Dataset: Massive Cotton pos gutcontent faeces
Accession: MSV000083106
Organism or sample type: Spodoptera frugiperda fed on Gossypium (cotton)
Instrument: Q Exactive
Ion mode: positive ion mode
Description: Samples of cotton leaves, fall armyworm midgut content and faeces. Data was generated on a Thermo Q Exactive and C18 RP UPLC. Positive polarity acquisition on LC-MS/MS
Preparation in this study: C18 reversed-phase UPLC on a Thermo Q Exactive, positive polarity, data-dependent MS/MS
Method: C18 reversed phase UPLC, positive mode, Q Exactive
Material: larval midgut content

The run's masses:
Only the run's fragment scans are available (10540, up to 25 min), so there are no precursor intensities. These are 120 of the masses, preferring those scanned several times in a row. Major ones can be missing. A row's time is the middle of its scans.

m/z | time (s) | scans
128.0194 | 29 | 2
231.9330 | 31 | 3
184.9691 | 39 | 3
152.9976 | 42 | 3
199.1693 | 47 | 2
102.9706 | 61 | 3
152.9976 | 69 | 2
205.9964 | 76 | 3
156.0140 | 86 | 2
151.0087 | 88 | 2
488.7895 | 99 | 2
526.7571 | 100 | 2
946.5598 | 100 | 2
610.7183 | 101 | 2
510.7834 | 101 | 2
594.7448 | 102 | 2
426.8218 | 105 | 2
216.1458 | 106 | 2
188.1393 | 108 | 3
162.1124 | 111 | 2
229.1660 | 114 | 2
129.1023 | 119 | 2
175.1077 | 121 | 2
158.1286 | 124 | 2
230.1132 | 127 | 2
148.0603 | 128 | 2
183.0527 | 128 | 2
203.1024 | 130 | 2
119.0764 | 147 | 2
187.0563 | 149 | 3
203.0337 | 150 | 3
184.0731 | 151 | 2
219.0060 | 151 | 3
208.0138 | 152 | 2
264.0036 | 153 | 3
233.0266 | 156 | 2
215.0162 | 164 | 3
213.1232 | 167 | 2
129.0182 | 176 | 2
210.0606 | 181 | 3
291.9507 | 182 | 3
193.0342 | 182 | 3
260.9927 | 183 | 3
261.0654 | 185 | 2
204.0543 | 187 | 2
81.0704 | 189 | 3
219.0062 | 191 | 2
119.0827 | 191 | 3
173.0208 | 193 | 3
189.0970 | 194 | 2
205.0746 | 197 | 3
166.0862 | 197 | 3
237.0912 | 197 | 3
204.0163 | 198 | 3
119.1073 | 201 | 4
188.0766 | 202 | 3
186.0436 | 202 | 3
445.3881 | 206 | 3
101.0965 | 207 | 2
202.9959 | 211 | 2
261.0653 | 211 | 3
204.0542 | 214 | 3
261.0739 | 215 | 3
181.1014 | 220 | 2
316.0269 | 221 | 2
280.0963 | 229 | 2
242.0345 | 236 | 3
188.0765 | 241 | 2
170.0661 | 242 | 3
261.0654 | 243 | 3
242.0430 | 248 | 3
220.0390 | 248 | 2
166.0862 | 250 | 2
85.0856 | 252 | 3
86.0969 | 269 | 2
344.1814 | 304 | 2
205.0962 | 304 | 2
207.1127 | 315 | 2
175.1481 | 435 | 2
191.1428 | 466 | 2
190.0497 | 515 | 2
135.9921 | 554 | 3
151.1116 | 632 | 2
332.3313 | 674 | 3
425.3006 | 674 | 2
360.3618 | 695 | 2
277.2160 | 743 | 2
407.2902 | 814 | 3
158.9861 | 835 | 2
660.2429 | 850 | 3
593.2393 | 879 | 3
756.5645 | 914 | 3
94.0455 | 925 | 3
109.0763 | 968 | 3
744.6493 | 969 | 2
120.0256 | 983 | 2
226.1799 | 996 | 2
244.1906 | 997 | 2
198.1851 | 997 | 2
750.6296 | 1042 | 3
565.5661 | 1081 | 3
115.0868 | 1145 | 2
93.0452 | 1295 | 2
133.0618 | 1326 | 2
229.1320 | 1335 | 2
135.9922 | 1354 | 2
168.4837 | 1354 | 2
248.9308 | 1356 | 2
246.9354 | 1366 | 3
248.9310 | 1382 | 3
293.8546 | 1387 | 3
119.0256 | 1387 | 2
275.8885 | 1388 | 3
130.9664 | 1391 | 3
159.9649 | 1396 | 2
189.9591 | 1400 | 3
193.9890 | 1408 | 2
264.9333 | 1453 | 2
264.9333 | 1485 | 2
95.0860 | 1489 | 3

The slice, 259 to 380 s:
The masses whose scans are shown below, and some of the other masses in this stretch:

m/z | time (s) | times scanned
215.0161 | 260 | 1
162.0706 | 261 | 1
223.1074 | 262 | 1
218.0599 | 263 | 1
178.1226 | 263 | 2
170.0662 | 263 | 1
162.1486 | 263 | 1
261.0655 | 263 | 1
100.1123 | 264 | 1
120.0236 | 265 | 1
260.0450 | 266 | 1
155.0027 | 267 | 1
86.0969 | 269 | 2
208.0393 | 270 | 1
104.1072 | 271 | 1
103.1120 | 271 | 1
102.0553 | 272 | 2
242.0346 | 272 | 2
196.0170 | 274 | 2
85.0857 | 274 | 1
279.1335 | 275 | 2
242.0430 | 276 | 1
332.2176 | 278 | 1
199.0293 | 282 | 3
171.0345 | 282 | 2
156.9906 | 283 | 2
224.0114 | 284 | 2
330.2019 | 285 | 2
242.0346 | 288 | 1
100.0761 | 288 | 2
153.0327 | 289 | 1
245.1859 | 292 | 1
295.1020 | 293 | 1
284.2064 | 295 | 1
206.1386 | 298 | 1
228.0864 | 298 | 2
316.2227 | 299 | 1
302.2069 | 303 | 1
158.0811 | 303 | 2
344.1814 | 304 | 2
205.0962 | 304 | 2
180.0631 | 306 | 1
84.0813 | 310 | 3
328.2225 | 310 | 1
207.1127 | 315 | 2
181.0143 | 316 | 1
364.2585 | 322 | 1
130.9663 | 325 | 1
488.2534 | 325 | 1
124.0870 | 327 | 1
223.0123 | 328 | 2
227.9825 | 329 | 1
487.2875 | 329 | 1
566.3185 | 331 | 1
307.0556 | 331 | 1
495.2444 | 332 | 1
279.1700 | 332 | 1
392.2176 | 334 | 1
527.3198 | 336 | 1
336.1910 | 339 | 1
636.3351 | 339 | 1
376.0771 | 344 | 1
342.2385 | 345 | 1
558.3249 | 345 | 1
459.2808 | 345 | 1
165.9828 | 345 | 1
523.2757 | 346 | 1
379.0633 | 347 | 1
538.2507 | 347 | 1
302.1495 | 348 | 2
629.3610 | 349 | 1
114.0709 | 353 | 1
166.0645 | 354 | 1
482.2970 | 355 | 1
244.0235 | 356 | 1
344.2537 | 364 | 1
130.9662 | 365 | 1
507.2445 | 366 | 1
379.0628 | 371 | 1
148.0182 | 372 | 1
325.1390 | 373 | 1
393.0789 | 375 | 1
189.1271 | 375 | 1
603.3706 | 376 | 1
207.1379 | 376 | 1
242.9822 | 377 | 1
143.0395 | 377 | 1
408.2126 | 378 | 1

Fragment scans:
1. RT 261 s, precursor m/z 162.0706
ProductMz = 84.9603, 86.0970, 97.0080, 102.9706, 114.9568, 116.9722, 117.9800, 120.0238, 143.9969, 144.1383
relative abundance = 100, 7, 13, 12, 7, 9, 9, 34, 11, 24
Losses from the precursor: C3H6 to 120.0238. Low-mass fragments fit 86.0970 C5H12N+.

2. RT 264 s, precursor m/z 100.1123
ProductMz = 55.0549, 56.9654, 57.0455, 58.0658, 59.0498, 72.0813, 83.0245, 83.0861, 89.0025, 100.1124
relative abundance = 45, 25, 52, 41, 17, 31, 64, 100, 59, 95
Best ion formula, uncertain: C6H14N+. This ion alone may not settle the call.

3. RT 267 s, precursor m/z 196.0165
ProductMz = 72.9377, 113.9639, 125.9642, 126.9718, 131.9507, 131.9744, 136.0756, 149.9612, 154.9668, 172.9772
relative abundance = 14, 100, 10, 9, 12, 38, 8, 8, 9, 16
Reads as inorganic or metal-containing ion. (p = 0.80)

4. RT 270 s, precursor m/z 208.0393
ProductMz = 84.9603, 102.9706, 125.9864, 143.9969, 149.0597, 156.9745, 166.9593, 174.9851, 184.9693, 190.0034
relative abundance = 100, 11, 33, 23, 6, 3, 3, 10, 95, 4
Reads as inorganic or metal-containing ion. (p = 0.80)

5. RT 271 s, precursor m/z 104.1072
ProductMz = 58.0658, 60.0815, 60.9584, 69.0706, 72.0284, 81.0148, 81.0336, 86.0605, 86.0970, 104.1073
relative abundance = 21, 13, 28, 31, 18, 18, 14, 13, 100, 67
Best ion formula, uncertain: C5H14NO+. (p = 0.88).
Peak assignments:
- 104.1073: C5H14NO+ precursor
- 86.0970: C5H12N+ loss of H2O
- 69.0706: C5H9+ loss of H2O + NH3
- 60.0815: C3H10N+ loss of C2H4O
- 58.0658: C3H8N+ loss of C2H6O

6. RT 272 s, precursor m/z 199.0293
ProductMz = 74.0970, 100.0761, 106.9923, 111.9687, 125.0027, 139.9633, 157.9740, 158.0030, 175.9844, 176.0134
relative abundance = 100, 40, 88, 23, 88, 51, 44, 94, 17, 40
Unknown.

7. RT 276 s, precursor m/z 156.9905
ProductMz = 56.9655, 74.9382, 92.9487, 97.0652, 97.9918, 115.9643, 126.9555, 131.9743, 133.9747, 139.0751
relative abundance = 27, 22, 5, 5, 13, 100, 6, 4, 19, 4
Reads as inorganic or metal-containing ion. (p = 0.80)

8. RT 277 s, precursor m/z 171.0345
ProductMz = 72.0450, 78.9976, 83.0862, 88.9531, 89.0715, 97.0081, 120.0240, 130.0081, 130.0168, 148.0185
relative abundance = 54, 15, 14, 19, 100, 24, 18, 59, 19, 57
No confident match or formula.

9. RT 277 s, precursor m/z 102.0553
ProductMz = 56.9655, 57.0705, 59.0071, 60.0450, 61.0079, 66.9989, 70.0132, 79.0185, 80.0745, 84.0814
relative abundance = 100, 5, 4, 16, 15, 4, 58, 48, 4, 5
C4H8NO2+; most likely C4H7NO2 as [M+H]+. No structure assigned. Much of the strong signal is not assigned to this ion.

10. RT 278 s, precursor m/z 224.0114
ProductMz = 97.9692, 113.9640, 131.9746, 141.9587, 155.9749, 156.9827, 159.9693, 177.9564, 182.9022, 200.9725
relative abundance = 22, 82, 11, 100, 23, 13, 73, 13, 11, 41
Reads as inorganic or metal-containing ion. (p = 0.80)

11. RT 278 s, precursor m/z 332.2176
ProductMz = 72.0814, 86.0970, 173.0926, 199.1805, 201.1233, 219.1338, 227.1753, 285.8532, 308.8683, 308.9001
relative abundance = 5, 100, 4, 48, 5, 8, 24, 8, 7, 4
C15H30N3O5+; most likely C15H29N3O5 as [M+H]+. No structure assigned. (p = 0.95). Class: Polypeptides.
Peak assignments:
- 227.1753: C12H23N2O2+
- 219.1338: C9H19N2O4+
- 201.1233: C9H17N2O3+
- 199.1805: C11H23N2O+
- 173.0926: C7H13N2O3+
- 86.0970: C5H12N+
- 72.0814: C4H10N+
Ranked candidates for C15H29N3O5 [M+H]+:
- Ile-Ile-Ser, CCC(C)C(N)C(=O)NC(C(=O)NC(CO)C(=O)O)C(C)CC 0.09
- Ile-Leu-Ser, CCC(C)C(N)C(=O)NC(CC(C)C)C(=O)NC(CO)C(=O)O 0.08
- Leu-Ile-Ser, CCC(C)C(NC(=O)C(N)CC(C)C)C(=O)NC(CO)C(=O)O 0.07
- Leu-Leu-Ser, CC(C)CC(N)C(=O)NC(CC(C)C)C(=O)NC(CO)C(=O)O 0.05
- not listed 0.71

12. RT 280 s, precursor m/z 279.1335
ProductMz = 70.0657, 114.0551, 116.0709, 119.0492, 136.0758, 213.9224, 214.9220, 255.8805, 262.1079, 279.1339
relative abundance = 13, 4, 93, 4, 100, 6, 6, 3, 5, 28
C14H19N2O4+; most likely C14H18N2O4 as [M+H]+. No structure assigned. (p = 0.99). Class: Carboxylic acids and derivatives.
Peak assignments:
- 279.1339: C14H19N2O4+ precursor
- 262.1079: C14H16NO4+ loss of NH3
- 136.0758: C8H10NO+
- 119.0492: C8H7O+
- 116.0709: C5H10NO2+
- 114.0551: C5H8NO2+
- 70.0657: C4H8N+

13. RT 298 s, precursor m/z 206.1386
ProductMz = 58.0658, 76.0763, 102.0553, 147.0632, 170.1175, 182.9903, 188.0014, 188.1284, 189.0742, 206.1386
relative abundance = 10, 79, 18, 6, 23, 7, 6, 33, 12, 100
Formula C9H19NO4, ion [M+H]+. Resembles Dexpanthenol (CC(C)(CO)C(O)C(=O)NCCCO) but not peak for peak; possibly an isomer.
Peak assignments:
- 206.1386: C9H20NO4+ precursor
- 188.1284: C9H18NO3+ loss of H2O
- 170.1175: C9H16NO2+ loss of 2 H2O
- 102.0553: C4H8NO2+
- 76.0763: C3H10NO+
- 58.0658: C3H8N+

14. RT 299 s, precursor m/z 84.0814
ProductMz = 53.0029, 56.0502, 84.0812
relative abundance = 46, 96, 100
The ion is C5H10N+. (p = 0.91).
Peak assignments:
- 84.0812: C5H10N+ precursor
- 56.0502: C3H6N+ loss of C2H4
Ranked candidates for C5H9N [M+H]+:
- Pentanenitrile, CCCCC#N 0.16
- 2-methyl-3-methylideneazetidine, C=C1CNC1C 0.04
- not listed 0.80

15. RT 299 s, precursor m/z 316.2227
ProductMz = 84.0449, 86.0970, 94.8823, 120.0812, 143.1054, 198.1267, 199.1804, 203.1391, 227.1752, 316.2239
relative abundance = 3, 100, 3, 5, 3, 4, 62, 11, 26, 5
C15H30N3O4+; most likely C15H29N3O4 as [M+H]+. No structure assigned. (p = 0.99). Class: Polypeptides.
Peak assignments:
- 316.2239: C15H30N3O4+ precursor
- 227.1752: C12H23N2O2+ loss of C3H7NO2
- 203.1391: C9H19N2O3+
- 199.1804: C11H23N2O+
- 120.0812: C8H10N+
- 86.0970: C5H12N+
Ranked candidates for C15H29N3O4 [M+H]+:
- Ile-Ile-Ala, CCC(C)C(N)C(=O)NC(C(=O)NC(C)C(=O)O)C(C)CC 0.04
- Leu-Leu-Ala, CC(C)CC(N)C(=O)NC(CC(C)C)C(=O)NC(C)C(=O)O 0.04
- Ile-Leu-Ala, CCC(C)C(N)C(=O)NC(CC(C)C)C(=O)NC(C)C(=O)O 0.04
- Leu-Ile-Ala, CCC(C)C(NC(=O)C(N)CC(C)C)C(=O)NC(C)C(=O)O 0.04
- not listed 0.84

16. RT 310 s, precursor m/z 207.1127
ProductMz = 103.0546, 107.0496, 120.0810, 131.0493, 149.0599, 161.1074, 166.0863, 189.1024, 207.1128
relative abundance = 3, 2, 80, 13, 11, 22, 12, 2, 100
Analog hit: N-acetylphenylalanine | CC(=O)NC(Cc1ccccc1)C(=O)O | [M+H]+ | delta -0.9840 | +HN -O. 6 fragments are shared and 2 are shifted. Ion C11H15N2O2+, neutral C11H14N2O2. Most simply O replaced by NH (such as acid to amide), position undetermined. Treat the relationship as a lead only.
Peak assignments:
- 207.1128: C11H15N2O2+ precursor
- 189.1024: C11H13N2O+ loss of H2O
- 166.0863: C9H12NO2+ loss of C2H3N
- 161.1074: C10H13N2+ loss of CH2O2
- 149.0599: C9H9O2+ loss of C2H6N2
- 131.0493: C9H7O+ loss of C2H8N2O
- 120.0810: C8H10N+ loss of C3H5NO2
- 107.0496: C7H7O+
- 103.0546: C8H7+

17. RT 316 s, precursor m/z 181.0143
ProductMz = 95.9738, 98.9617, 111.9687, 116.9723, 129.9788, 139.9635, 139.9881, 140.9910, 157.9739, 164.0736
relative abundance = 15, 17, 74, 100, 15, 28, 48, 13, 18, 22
Reads as inorganic or metal-containing ion. (p = 0.80)

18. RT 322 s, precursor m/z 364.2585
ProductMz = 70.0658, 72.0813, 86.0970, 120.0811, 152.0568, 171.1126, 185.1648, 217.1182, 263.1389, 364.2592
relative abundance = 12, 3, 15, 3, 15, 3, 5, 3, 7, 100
Low-mass fragments fit 120.0811 C8H10N+, 86.0970 C5H12N+, 72.0813 C4H10N+, 70.0658 C4H8N+.

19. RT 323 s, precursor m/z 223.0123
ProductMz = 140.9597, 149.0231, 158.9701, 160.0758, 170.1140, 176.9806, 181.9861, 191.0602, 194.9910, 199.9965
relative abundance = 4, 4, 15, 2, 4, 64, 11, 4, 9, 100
Reads as metal adduct ion. (p = 0.66)

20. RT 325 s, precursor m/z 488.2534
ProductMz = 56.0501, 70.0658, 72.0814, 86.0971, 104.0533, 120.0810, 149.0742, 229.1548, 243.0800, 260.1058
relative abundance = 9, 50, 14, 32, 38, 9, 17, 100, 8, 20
C21H38N5O6S+; most likely C21H37N5O6S as [M+H]+. No structure assigned. (p = 0.98).
Peak assignments:
- 229.1548: C11H21N2O3+
- 149.0742: C5H13N2OS+
- 120.0810: C8H10N+
- 104.0533: C4H10NS+
- 86.0971: C5H12N+
- 72.0814: C4H10N+
- 70.0658: C4H8N+
- 56.0501: C3H6N+

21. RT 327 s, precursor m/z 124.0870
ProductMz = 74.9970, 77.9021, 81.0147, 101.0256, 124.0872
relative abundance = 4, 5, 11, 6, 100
Best ion formula, uncertain: C6H10N3+.

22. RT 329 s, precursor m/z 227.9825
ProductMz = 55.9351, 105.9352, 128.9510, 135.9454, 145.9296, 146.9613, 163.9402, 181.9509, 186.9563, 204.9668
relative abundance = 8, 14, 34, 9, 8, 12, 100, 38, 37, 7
Reads as inorganic or metal-containing ion. (p = 0.80)

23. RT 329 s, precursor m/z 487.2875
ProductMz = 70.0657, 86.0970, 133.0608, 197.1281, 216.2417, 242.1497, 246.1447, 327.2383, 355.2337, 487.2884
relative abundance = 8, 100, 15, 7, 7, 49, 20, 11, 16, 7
C21H39N6O7+; most likely C21H38N6O7 as [M+H]+. No structure assigned. (p = 0.86). Class: Polypeptides.
Peak assignments:
- 487.2884: C21H39N6O7+ precursor
- 133.0608: C4H9N2O3+
- 86.0970: C5H12N+
- 70.0657: C4H8N+

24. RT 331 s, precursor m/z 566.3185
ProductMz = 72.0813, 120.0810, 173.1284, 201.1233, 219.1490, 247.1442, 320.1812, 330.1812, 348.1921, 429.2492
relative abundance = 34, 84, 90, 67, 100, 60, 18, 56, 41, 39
C27H44N5O8+; most likely C27H43N5O8 as [M+H]+. No structure assigned. (p = 0.99). Class: Carboxylic acids and derivatives.
Peak assignments:
- 429.2492: C22H37O8+
- 348.1921: C18H26N3O4+
- 330.1812: C18H24N3O3+
- 247.1442: C14H19N2O2+
- 219.1490: C13H19N2O+
- 201.1233: C9H17N2O3+
- 173.1284: C8H17N2O2+
- 120.0810: C8H10N+
- 72.0813: C4H10N+
Ranked candidates for C27H43N5O8 [M+H]+:
- CC(C)C(NC(=O)C(N)Cc1ccccc1)C(=O)NC(C(=O)NC(C(=O)NC(C(=O)O)C(C)O)C(C)C)C(C)O (in silico) 0.15
- CC(C)C(NC(=O)C(NC(=O)C(NC(=O)C(NC(=O)C(N)Cc1ccccc1)C(C)C)C(C)O)C(C)O)C(=O)O (in silico) 0.03
- not listed 0.82

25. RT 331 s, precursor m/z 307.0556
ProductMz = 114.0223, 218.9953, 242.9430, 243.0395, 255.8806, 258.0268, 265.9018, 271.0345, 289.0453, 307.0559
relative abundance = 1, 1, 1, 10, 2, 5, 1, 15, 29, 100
Candidate ion formulas, none certain: C9H17NaO8P+, score 0.71. The first would be C9H17O8P as [M+Na]+. If C9H17NaO8P+: peaks explained: 289.0453 C9H15NaO7P+, 243.0395 C8H13NaO5P+. Losses from the precursor: H2O to 289.0453, 2 H2O to 271.0345, CH2O2 + H2O to 243.0395.

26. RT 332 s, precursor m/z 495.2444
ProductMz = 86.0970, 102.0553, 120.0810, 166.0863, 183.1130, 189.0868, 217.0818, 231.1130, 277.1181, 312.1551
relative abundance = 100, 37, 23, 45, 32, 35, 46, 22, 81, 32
C23H35N4O8+; most likely C23H34N4O8 as [M+H]+. No structure assigned. (p = 1.00).
Peak assignments:
- 231.1130: C13H15N2O2+
- 217.0818: C8H13N2O5+
- 189.0868: C7H13N2O4+
- 183.1130: C9H15N2O2+
- 166.0863: C9H12NO2+
- 120.0810: C8H10N+
- 102.0553: C4H8NO2+
- 86.0970: C5H12N+

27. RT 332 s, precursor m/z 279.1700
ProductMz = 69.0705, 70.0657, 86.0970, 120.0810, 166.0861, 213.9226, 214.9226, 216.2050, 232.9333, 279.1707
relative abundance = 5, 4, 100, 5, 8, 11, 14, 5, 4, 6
C15H23N2O3+; most likely C15H22N2O3 as [M+H]+. No structure assigned. (p = 0.94). Class: Carboxylic acids and derivatives.
Peak assignments:
- 279.1707: C15H23N2O3+ precursor
- 166.0861: C9H12NO2+
- 120.0810: C8H10N+
- 86.0970: C5H12N+
- 70.0657: C4H8N+
- 69.0705: C5H9+
Ranked candidates for C15H22N2O3 [M+H]+:
- H-Leu-Phe-OH, CC(C)CC(N)C(=O)NC(Cc1ccccc1)C(=O)O 0.06
- H-Ile-Phe, CCC(C)C(N)C(=O)NC(Cc1ccccc1)C(=O)O 0.04
- not listed 0.90

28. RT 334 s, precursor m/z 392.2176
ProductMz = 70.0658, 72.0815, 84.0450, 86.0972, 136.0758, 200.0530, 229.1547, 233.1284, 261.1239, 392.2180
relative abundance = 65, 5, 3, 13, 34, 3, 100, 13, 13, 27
Tentatively Tyr-Pro-Ile, CCC(C)C(NC(=O)C1CCCN1C(=O)C(N)Cc1ccc(O)cc1)C(=O)O or a related isomer (C20H29N3O5, [M+H]+). (p = 0.53).
Peak assignments:
- 392.2180: C20H30N3O5+ precursor
- 261.1239: C14H17N2O3+
- 233.1284: C13H17N2O2+
- 229.1547: C11H21N2O3+
- 136.0758: C8H10NO+
- 86.0972: C5H12N+
- 72.0815: C4H10N+
- 70.0658: C4H8N+
Ranked candidates for C20H29N3O5 [M+H]+:
- Tyr-Pro-Ile, CCC(C)C(NC(=O)C1CCCN1C(=O)C(N)Cc1ccc(O)cc1)C(=O)O 0.18
- Tyr-Pro-Leu, CC(C)CC(NC(=O)C1CCCN1C(=O)C(N)Cc1ccc(O)cc1)C(=O)O 0.18
- not listed 0.64

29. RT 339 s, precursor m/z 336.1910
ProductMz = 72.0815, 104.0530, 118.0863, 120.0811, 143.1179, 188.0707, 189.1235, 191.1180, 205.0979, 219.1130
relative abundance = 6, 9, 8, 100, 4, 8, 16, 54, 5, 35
Tentatively Ala-Phe-Val, CC(N)C(=O)NC(Cc1ccccc1)C(=O)NC(C(=O)O)C(C)C or a related isomer (C17H25N3O4, [M+H]+). (p = 0.52).
Peak assignments:
- 219.1130: C12H15N2O2+
- 205.0979: C11H13N2O2+
- 191.1180: C11H15N2O+
- 189.1235: C8H17N2O3+
- 188.0707: C11H10NO2+
- 143.1179: C7H15N2O+
- 120.0811: C8H10N+
- 118.0863: C5H12NO2+
- 72.0815: C4H10N+

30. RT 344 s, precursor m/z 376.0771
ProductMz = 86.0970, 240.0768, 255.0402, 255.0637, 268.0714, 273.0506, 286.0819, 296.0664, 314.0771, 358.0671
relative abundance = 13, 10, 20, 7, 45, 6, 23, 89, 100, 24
Best ion formula, uncertain: C16H14N3O8+. (p = 0.51).
Peak assignments:
- 358.0671: C16H12N3O7+ loss of H2O
- 314.0771: C15H12N3O5+ loss of CH2O3
- 296.0664: C15H10N3O4+ loss of CH4O4
- 273.0506: C13H9N2O5+
- 255.0402: C13H7N2O4+
- 240.0768: C13H10N3O2+

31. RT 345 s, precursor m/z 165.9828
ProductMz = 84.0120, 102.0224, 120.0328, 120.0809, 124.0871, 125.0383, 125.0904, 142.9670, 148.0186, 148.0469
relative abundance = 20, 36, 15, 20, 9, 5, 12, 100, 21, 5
Likely iron adduct ion: FeC5H6N2O+. (p = 0.97)

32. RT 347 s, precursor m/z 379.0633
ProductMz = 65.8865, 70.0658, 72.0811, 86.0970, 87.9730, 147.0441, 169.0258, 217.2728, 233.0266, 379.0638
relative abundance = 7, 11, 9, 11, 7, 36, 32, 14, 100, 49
Low-mass fragments fit 86.0970 C5H12N+, 72.0811 C4H10N+, 70.0658 C4H8N+.

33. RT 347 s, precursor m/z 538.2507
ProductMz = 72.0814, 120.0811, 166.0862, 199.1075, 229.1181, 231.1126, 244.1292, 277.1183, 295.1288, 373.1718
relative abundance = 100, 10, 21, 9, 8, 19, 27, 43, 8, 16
Low-mass fragments fit 120.0811 C8H10N+, 72.0814 C4H10N+.

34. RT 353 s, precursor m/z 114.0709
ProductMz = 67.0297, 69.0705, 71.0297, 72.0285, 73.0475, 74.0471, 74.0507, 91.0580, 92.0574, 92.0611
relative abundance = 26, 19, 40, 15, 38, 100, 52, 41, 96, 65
No annotation.

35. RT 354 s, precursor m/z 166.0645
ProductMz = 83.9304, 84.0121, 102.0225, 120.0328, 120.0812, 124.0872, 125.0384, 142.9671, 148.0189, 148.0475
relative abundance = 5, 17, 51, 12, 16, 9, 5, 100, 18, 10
No confident match or formula.

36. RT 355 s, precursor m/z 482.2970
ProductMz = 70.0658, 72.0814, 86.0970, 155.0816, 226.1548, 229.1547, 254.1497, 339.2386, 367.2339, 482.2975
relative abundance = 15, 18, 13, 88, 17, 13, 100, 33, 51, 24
C23H40N5O6+; most likely C23H39N5O6 as [M+H]+. No structure assigned. (p = 0.97). Class: Polypeptides.
Peak assignments:
- 482.2975: C23H40N5O6+ precursor
- 367.2339: C18H31N4O4+
- 229.1547: C11H21N2O3+
- 226.1548: C11H20N3O2+
- 155.0816: C7H11N2O2+
- 86.0970: C5H12N+
- 72.0814: C4H10N+
- 70.0658: C4H8N+

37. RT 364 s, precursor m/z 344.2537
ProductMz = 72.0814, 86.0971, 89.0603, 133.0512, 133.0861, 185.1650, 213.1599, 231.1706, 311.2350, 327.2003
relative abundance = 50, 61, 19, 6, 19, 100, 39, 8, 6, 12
C17H34N3O4+; most likely C17H33N3O4 as [M+H]+. No structure assigned. (p = 0.95). Class: Polypeptides.
Peak assignments:
- 231.1706: C11H23N2O3+
- 213.1599: C11H21N2O2+
- 185.1650: C10H21N2O+
- 86.0971: C5H12N+
- 72.0814: C4H10N+
Ranked candidates for C17H33N3O4 [M+H]+:
- Val-Ile-Ile, CCC(C)C(NC(=O)C(NC(=O)C(N)C(C)C)C(C)CC)C(=O)O 0.06
- Val-Ile-Leu, CCC(C)C(NC(=O)C(N)C(C)C)C(=O)NC(CC(C)C)C(=O)O 0.04
- Val-Leu-Ile, CCC(C)C(NC(=O)C(CC(C)C)NC(=O)C(N)C(C)C)C(=O)O 0.03
- not listed 0.87

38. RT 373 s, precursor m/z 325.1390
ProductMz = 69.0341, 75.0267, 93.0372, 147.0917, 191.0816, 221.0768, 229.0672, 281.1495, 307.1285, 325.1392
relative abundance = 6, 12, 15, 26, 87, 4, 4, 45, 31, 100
C15H21N2O6+; most likely C15H20N2O6 as [M+H]+. No structure assigned. (p = 0.71).
Peak assignments:
- 325.1392: C15H21N2O6+ precursor
- 281.1495: C14H21N2O4+ loss of CO2
- 221.0768: C7H13N2O6+
- 191.0816: C10H11N2O2+
- 147.0917: C9H11N2+
- 69.0341: C4H5O+
Ranked candidates for C15H20N2O6 [M+H]+:
- Quinoxalinedione + 2Methyl +, Cc1cc2[nH]c(=O)c(=O)n(CC(O)C(O)C(O)CO)c2cc1C 0.20
- Cc1cc2nc(C(=O)O)n(CC(O)C(O)C(O)CO)c2cc1C (in silico) 0.16
- not listed 0.64

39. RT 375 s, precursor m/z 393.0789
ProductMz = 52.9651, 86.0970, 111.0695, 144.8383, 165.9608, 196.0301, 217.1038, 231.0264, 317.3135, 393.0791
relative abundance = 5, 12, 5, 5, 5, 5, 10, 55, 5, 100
Losses from the precursor: C6H10O5 to 231.0264. Low-mass fragments fit 86.0970 C5H12N+.

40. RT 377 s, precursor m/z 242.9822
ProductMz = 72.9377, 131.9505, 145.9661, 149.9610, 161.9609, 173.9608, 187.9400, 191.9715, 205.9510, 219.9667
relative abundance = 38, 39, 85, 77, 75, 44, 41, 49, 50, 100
Reads as inorganic or metal-containing ion. (p = 0.80)

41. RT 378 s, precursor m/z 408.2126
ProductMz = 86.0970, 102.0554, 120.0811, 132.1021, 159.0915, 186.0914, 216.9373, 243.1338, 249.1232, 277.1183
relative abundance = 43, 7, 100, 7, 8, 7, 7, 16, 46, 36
C20H30N3O6+; most likely C20H29N3O6 as [M+H]+. No structure assigned. (p = 0.97). Class: Polypeptides.
Peak assignments:
- 277.1183: C14H17N2O4+
- 249.1232: C13H17N2O3+
- 243.1338: C11H19N2O4+
- 186.0914: C12H12NO+
- 159.0915: C10H11N2+
- 132.1021: C6H14NO2+
- 120.0811: C8H10N+
- 102.0554: C4H8NO2+
- 86.0970: C5H12N+

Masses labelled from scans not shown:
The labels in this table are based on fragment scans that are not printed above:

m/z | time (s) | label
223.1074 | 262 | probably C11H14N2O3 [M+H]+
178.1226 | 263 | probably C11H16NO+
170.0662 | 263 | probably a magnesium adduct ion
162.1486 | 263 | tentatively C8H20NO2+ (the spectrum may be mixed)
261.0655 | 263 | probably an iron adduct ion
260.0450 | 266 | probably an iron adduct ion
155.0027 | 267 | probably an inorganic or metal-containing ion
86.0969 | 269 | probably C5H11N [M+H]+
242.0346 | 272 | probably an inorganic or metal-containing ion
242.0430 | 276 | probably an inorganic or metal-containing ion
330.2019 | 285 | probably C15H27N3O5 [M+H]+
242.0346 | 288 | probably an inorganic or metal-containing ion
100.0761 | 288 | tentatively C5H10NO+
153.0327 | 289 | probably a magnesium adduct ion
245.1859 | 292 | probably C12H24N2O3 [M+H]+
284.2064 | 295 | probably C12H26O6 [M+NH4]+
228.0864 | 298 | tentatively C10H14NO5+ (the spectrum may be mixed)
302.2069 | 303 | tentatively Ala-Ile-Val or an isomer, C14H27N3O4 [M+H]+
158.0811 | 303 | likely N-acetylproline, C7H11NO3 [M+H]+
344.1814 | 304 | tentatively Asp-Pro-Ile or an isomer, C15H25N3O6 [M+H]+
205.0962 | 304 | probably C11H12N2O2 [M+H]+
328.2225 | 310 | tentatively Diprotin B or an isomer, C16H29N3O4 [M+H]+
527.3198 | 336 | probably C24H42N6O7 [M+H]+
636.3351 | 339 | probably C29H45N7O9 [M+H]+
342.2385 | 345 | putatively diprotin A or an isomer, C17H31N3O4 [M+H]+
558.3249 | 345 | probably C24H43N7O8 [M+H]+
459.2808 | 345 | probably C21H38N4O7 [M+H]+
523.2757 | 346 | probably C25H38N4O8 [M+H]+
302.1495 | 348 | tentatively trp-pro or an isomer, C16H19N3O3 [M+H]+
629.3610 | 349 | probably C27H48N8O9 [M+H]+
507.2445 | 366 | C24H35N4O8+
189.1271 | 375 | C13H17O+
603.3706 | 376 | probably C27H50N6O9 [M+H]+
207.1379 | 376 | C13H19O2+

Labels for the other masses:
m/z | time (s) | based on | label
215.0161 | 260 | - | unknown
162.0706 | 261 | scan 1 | unknown
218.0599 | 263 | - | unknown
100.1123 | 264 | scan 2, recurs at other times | tentatively C6H14N+ (perhaps background, or a peak's tail)
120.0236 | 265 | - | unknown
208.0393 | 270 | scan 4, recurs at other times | probably an inorganic or metal-containing ion (perhaps background, or a peak's tail)
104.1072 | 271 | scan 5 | tentatively C5H14NO+
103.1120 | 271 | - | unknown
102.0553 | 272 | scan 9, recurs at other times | probably C4H7NO2 [M+H]+ (the spectrum may be mixed) (perhaps background, or a peak's tail)
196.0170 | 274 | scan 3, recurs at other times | probably an inorganic or metal-containing ion (perhaps background, or a peak's tail)
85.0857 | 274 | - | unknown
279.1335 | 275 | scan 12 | probably C14H18N2O4 [M+H]+
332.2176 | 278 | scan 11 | probably C15H29N3O5 [M+H]+
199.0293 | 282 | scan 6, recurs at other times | unknown (perhaps background, or a peak's tail)
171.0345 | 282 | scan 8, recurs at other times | unknown (perhaps background, or a peak's tail)
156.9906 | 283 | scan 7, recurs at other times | probably an inorganic or metal-containing ion (perhaps background, or a peak's tail)
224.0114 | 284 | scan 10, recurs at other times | probably an inorganic or metal-containing ion (perhaps background, or a peak's tail)
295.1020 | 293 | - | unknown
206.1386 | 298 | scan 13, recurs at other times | tentatively Dexpanthenol or an isomer, C9H19NO4 [M+H]+ (perhaps background, or a peak's tail)
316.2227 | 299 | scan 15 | probably C15H29N3O4 [M+H]+
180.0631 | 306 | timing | probably [M+Na]+ of the molecule that gives 158.0811 (likely N-acetylproline)
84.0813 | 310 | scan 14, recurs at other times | C5H10N+ (perhaps background, or a peak's tail)
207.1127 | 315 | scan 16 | probably C11H14N2O2 [M+H]+
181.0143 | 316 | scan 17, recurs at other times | probably an inorganic or metal-containing ion (perhaps background, or a peak's tail)
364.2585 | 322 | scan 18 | unknown
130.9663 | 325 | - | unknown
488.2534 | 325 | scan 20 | probably C21H37N5O6S [M+H]+
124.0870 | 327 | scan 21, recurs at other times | tentatively C6H10N3+ (perhaps background, or a peak's tail)
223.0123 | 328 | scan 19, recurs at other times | probably a metal adduct ion (perhaps background, or a peak's tail)
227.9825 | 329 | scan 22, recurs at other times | probably an inorganic or metal-containing ion (perhaps background, or a peak's tail)
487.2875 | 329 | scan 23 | probably C21H38N6O7 [M+H]+
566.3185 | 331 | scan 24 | probably C27H43N5O8 [M+H]+
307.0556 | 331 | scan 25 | unknown
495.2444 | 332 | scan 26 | probably C23H34N4O8 [M+H]+
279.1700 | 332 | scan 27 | probably C15H22N2O3 [M+H]+
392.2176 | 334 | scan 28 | tentatively Tyr-Pro-Ile or an isomer, C20H29N3O5 [M+H]+
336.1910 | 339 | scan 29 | tentatively Ala-Phe-Val or an isomer, C17H25N3O4 [M+H]+
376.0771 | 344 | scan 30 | tentatively C16H14N3O8+
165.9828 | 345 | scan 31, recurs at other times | probably an iron adduct ion (perhaps background, or a peak's tail)
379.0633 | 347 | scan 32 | unknown
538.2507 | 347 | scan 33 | unknown
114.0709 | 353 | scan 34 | unknown
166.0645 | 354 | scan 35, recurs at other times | unknown (perhaps background, or a peak's tail)
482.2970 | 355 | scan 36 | probably C23H39N5O6 [M+H]+
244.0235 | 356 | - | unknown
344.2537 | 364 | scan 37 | probably C17H33N3O4 [M+H]+
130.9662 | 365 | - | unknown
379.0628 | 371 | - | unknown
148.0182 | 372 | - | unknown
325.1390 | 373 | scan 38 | probably C15H20N2O6 [M+H]+
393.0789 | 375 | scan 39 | unknown
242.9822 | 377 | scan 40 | probably an inorganic or metal-containing ion
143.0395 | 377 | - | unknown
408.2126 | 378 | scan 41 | probably C20H29N3O6 [M+H]+

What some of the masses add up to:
- At 303 s, 2 masses probably come from one molecule, likely N-acetylproline (C7H11NO3): 158.0811 [M+H]+ and 180.0631 [M+Na]+.